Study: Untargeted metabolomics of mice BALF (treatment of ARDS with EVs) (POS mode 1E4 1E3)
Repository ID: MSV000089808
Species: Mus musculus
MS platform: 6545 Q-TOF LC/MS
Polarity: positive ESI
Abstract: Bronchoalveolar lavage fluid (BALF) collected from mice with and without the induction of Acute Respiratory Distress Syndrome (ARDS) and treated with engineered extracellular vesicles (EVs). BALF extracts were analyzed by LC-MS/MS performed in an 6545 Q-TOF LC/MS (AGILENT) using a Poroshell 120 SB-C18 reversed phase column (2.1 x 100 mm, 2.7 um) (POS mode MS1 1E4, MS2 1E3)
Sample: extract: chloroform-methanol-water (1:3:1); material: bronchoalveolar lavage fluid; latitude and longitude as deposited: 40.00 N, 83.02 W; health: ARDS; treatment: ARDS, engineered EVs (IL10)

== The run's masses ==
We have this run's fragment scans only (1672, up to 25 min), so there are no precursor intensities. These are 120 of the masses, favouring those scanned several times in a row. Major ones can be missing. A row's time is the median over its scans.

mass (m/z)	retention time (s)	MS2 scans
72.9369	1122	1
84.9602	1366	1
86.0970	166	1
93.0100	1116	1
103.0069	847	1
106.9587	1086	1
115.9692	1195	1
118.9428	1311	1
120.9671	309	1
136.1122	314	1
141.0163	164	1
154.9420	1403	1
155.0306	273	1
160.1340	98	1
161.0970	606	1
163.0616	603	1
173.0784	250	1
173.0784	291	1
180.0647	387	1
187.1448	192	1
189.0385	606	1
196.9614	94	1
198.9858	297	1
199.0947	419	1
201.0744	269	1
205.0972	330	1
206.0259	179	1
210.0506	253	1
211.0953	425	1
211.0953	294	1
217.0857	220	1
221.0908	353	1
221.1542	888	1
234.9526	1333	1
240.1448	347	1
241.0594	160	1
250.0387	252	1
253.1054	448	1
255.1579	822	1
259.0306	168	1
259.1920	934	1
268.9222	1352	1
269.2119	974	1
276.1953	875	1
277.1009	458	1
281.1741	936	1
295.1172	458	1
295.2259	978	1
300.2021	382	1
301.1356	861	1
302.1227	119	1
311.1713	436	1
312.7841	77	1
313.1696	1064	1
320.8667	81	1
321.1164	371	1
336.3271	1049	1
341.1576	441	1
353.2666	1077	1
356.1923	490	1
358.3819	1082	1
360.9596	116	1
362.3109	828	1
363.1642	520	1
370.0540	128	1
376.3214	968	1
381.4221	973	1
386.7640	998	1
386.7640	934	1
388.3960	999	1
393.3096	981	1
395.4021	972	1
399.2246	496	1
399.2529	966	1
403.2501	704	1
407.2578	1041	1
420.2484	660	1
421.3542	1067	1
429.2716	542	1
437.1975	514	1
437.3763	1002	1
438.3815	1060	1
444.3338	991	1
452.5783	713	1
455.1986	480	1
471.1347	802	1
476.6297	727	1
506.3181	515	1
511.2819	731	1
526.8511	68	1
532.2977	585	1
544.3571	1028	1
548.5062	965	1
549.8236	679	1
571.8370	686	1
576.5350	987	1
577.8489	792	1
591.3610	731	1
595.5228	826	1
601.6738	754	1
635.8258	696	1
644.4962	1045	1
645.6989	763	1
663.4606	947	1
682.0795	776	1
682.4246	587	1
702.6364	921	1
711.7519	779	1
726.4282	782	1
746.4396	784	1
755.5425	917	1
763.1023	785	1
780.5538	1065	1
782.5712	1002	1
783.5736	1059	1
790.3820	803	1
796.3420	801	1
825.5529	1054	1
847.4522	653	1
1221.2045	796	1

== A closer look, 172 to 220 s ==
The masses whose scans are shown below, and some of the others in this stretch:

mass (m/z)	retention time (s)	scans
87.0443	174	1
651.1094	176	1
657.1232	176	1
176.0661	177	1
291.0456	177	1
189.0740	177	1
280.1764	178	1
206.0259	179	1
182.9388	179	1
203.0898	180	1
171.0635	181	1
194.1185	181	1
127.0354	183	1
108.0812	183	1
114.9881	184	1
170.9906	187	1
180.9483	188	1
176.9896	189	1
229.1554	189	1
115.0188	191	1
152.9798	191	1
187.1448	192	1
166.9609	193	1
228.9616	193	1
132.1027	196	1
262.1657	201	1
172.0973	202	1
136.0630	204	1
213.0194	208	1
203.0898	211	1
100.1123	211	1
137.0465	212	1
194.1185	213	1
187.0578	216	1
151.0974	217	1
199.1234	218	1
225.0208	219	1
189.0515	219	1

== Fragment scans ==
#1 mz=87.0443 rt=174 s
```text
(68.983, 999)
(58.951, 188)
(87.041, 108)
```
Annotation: Best ion formula, uncertain: C4H7O2+. This scan alone may not settle the call. Much of the strong signal is not assigned to this ion.

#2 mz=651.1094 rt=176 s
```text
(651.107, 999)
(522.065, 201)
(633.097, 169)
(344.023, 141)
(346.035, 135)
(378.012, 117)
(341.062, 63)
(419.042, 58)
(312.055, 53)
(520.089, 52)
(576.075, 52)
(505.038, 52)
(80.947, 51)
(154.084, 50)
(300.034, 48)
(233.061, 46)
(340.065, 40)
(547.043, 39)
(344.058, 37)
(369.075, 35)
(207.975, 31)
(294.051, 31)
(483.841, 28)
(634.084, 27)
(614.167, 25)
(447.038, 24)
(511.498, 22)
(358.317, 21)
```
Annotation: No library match. Formula: undetermined. Precursor loses NH3 to 634.084, H2O to 633.097, C2H5NO2 to 576.075, C5H7NO3 to 522.065.

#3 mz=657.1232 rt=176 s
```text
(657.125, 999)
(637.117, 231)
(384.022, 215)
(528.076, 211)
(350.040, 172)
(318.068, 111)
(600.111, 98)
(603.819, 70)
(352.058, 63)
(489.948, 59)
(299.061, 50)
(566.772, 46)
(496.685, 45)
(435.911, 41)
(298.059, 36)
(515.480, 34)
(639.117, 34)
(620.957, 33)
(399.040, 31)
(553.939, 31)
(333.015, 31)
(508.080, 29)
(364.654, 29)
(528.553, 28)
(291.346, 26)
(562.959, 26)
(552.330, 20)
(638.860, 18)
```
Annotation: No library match. Formula: undetermined. Precursor loses HF to 637.117, C5H7NO3 to 528.076, C12H20O10 to 333.015.

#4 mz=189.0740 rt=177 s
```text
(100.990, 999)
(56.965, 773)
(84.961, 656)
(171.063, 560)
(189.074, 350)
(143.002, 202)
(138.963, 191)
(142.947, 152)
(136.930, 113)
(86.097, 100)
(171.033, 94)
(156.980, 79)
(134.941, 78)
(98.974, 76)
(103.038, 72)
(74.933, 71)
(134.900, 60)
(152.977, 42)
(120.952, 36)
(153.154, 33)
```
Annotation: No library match. Formula: undetermined. Precursor loses H2O to 171.063.

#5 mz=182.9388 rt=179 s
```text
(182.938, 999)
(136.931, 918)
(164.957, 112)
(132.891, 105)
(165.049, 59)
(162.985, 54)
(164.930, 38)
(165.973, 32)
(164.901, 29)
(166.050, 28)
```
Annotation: Likely inorganic or metal-containing ion. This scan alone may not settle the call. Confidence 0.72.

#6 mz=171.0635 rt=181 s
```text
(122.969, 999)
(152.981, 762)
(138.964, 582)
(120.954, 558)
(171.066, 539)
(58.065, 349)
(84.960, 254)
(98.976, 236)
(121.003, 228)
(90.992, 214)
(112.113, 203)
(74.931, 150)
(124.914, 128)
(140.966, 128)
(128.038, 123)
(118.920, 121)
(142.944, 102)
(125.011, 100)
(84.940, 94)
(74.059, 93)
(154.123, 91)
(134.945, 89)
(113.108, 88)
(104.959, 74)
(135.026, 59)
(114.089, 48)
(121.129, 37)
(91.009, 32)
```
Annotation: Likely inorganic or metal-containing ion. Confidence 0.80.

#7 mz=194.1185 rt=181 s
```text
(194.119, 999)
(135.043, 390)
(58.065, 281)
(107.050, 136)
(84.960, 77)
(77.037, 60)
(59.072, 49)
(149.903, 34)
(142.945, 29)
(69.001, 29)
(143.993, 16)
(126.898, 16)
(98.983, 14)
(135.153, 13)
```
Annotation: Ion formula C11H16NO2+; adduct and structure open. This scan alone may not settle the call. Confidence 0.98.
Ranked candidates for C11H16NO2 [M]+: (4-carboxyphenyl)methyl-trimethylazanium, C[N+](C)(C)Cc1ccc(C(=O)O)cc1: 0.47; (3-carboxyphenyl)methyl-trimethylazanium, C[N+](C)(C)Cc1cccc(C(=O)O)c1: 0.04; not listed: 0.49
Peak assignments: m/z 58.065 C3H8N+; m/z 107.050 C7H7O+ (C4H9NO lost); m/z 135.043 C8H7O2+ (C3H9N lost); m/z 194.119 C11H16NO2+ (precursor)

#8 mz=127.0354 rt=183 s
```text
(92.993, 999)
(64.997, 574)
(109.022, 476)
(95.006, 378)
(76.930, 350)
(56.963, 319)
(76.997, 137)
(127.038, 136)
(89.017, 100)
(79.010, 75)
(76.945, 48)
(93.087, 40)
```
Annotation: Probably not a sample metabolite as such: magnesium adduct ion, MgC3H7N2O2+. This scan alone may not settle the call. Confidence 0.58.

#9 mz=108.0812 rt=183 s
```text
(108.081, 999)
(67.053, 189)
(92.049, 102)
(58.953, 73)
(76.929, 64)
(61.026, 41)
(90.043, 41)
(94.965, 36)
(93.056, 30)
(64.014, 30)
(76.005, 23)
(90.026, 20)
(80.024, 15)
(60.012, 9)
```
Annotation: Ion formula C7H10N+; adduct and structure open.

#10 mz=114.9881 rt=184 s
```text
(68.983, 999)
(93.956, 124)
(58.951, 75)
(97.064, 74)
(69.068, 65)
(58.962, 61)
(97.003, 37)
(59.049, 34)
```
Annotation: Likely inorganic or metal-containing ion. Confidence 0.80.

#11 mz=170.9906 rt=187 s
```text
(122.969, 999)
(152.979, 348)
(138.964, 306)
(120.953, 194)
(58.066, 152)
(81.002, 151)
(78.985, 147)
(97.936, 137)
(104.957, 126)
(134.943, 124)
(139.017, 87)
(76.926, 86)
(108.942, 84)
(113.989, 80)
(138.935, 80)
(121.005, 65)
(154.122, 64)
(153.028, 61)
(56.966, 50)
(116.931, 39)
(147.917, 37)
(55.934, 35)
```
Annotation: Likely inorganic or metal-containing ion. Confidence 0.80.

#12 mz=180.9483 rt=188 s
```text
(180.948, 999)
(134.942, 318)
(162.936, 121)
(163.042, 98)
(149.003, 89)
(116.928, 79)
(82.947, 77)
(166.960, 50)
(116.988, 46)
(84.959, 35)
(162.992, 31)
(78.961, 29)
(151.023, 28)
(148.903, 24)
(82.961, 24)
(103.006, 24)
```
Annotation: Likely inorganic or metal-containing ion. This scan alone may not settle the call. Confidence 0.78.

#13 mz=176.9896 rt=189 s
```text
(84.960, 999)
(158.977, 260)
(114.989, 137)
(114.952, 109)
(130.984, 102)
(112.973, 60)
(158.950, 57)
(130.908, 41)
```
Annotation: Likely inorganic or metal-containing ion. Confidence 0.80.

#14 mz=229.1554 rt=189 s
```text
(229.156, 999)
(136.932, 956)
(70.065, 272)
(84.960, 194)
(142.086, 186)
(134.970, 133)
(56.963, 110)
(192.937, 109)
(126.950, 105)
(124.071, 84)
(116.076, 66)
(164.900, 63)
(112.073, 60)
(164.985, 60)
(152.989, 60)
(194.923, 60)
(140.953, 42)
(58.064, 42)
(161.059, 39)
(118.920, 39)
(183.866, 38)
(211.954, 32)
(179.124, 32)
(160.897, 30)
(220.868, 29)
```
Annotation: Best ion formula, uncertain: C11H21N2O3+. The call may need more than this one scan. Much of the strong signal is not assigned to this ion.

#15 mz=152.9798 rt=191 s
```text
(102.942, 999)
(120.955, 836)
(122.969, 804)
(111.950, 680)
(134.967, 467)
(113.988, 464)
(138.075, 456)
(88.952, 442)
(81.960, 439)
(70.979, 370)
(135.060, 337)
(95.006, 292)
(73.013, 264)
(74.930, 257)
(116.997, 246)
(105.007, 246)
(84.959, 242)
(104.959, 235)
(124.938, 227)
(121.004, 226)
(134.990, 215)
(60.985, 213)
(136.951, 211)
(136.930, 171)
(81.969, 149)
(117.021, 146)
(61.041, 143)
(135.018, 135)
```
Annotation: Best ion formula, uncertain: C4H2NaO5+. This ion alone may not settle the call. Much of the strong signal is not assigned to this ion.

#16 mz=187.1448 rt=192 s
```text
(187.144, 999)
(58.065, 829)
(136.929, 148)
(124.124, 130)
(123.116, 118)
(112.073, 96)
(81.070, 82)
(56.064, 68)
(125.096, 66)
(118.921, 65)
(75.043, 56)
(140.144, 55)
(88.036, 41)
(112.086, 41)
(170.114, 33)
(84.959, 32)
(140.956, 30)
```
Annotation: Tentatively 2,2,6,6-tetramethyl-4-nitropiperidine, CC1(C)CC([N+](=O)[O-])CC(C)(C)N1 (C9H18N2O2, [M+H]+). Confidence 0.62. Class: Allyl-type 1,3-dipolar organic compounds. This scan alone may not settle the call.
Ranked candidates for C9H18N2O2 [M+H]+: 2,2,6,6-tetramethyl-4-nitropiperidine, CC1(C)CC([N+](=O)[O-])CC(C)(C)N1: 0.62; (2,2,6,6-tetramethylpiperidin-4-yl) nitrite, CC1(C)CC(ON=O)CC(C)(C)N1: 0.04; not listed: 0.34
Peak assignments: m/z 58.065 C3H8N+; m/z 81.070 C6H9+; m/z 125.096 C8H13O+ (CH6N2O lost); m/z 187.144 C9H19N2O2+ (precursor)

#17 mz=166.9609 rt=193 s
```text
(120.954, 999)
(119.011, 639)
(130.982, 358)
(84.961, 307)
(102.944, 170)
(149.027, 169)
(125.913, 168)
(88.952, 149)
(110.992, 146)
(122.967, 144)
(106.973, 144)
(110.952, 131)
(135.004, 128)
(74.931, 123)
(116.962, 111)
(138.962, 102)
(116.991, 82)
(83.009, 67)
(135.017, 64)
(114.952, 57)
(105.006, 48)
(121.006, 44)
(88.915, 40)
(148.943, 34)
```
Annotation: Likely inorganic or metal-containing ion. This scan alone may not settle the call. Confidence 0.63.

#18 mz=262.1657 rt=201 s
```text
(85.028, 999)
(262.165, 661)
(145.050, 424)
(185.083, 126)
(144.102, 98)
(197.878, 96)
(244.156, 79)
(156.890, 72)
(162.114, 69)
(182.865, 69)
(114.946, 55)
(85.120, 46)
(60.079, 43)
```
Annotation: acylcarnitine; CAR 5:0;O; C12H23NO5; [M+H]+. The places of the oxygens and of any double bond are not determined.
Peak assignments: m/z 85.028 C4H5O2+; m/z 144.102 C7H14NO2+; m/z 145.050 C6H9O4+; m/z 244.156 C12H22NO4+ (H2O lost); m/z 262.165 C12H24NO5+ (precursor)

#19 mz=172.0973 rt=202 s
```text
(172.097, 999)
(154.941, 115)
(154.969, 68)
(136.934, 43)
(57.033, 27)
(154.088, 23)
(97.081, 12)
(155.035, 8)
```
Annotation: Best ion formula, uncertain: C8H14NO3+.

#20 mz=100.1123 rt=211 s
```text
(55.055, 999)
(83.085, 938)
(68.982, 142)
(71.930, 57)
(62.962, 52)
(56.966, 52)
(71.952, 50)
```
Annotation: Ion formula C6H14N+; adduct and structure open. Confidence 1.00.
Peak assignments: m/z 55.055 C4H7+ (C2H7N lost); m/z 83.085 C6H11+ (NH3 lost)

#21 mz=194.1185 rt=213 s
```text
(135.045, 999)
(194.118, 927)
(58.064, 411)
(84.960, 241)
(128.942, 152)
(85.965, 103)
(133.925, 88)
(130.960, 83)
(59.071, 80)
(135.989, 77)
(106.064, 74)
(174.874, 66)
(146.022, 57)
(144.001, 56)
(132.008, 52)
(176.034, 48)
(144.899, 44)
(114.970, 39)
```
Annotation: Likely formula C11H15NO2 ([M+H]+, ion C11H16NO2+). Confidence 0.98.
Peak assignments: m/z 58.064 C3H8N+; m/z 135.045 C8H7O2+ (C3H9N lost); m/z 194.118 C11H16NO2+ (precursor)

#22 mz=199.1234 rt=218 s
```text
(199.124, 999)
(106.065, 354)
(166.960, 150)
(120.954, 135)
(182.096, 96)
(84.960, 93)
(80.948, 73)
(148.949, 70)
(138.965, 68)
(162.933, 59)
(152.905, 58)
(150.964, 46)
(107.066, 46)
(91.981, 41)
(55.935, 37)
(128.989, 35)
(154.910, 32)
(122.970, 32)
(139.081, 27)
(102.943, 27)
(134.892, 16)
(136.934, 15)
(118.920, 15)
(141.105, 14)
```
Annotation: Likely formula C13H14N2 ([M+H]+, ion C13H15N2+).

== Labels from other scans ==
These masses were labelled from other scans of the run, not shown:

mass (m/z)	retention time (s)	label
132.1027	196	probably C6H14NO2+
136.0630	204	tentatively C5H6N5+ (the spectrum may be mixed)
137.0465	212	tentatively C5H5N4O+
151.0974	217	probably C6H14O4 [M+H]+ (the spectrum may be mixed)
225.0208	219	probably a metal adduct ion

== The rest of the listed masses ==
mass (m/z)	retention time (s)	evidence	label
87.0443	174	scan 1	tentatively C4H7O2+ (the spectrum may be mixed)
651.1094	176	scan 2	unassigned
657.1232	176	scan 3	unassigned
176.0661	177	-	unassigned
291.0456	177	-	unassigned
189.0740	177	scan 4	unassigned
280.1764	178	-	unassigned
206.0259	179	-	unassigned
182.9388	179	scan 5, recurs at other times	probably an inorganic or metal-containing ion (perhaps background, or a peak's tail)
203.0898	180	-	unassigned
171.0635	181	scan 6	probably an inorganic or metal-containing ion
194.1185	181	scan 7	probably C11H16NO2+
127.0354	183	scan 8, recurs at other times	probably a magnesium adduct ion (perhaps background, or a peak's tail)
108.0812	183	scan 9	probably C7H10N+
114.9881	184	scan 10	probably an inorganic or metal-containing ion
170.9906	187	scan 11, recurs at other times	probably an inorganic or metal-containing ion (perhaps background, or a peak's tail)
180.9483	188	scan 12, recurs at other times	probably an inorganic or metal-containing ion (perhaps background, or a peak's tail)
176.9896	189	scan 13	probably an inorganic or metal-containing ion
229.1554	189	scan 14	tentatively C11H21N2O3+ (the spectrum may be mixed)
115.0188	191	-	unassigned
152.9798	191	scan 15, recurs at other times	tentatively C4H2NaO5+ (the spectrum may be mixed) (perhaps background, or a peak's tail)
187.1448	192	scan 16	tentatively 2,2,6,6-tetramethyl-4-nitropiperidine, C9H18N2O2 [M+H]+, usually a lab contaminant
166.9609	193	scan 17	probably an inorganic or metal-containing ion
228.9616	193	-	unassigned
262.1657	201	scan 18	CAR 5:0;O, C12H23NO5 [M+H]+
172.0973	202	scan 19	tentatively C8H14NO3+
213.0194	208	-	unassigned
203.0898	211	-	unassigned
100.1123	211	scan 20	C6H14N+
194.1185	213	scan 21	probably C11H15NO2 [M+H]+
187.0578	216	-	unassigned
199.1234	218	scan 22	probably C13H14N2 [M+H]+
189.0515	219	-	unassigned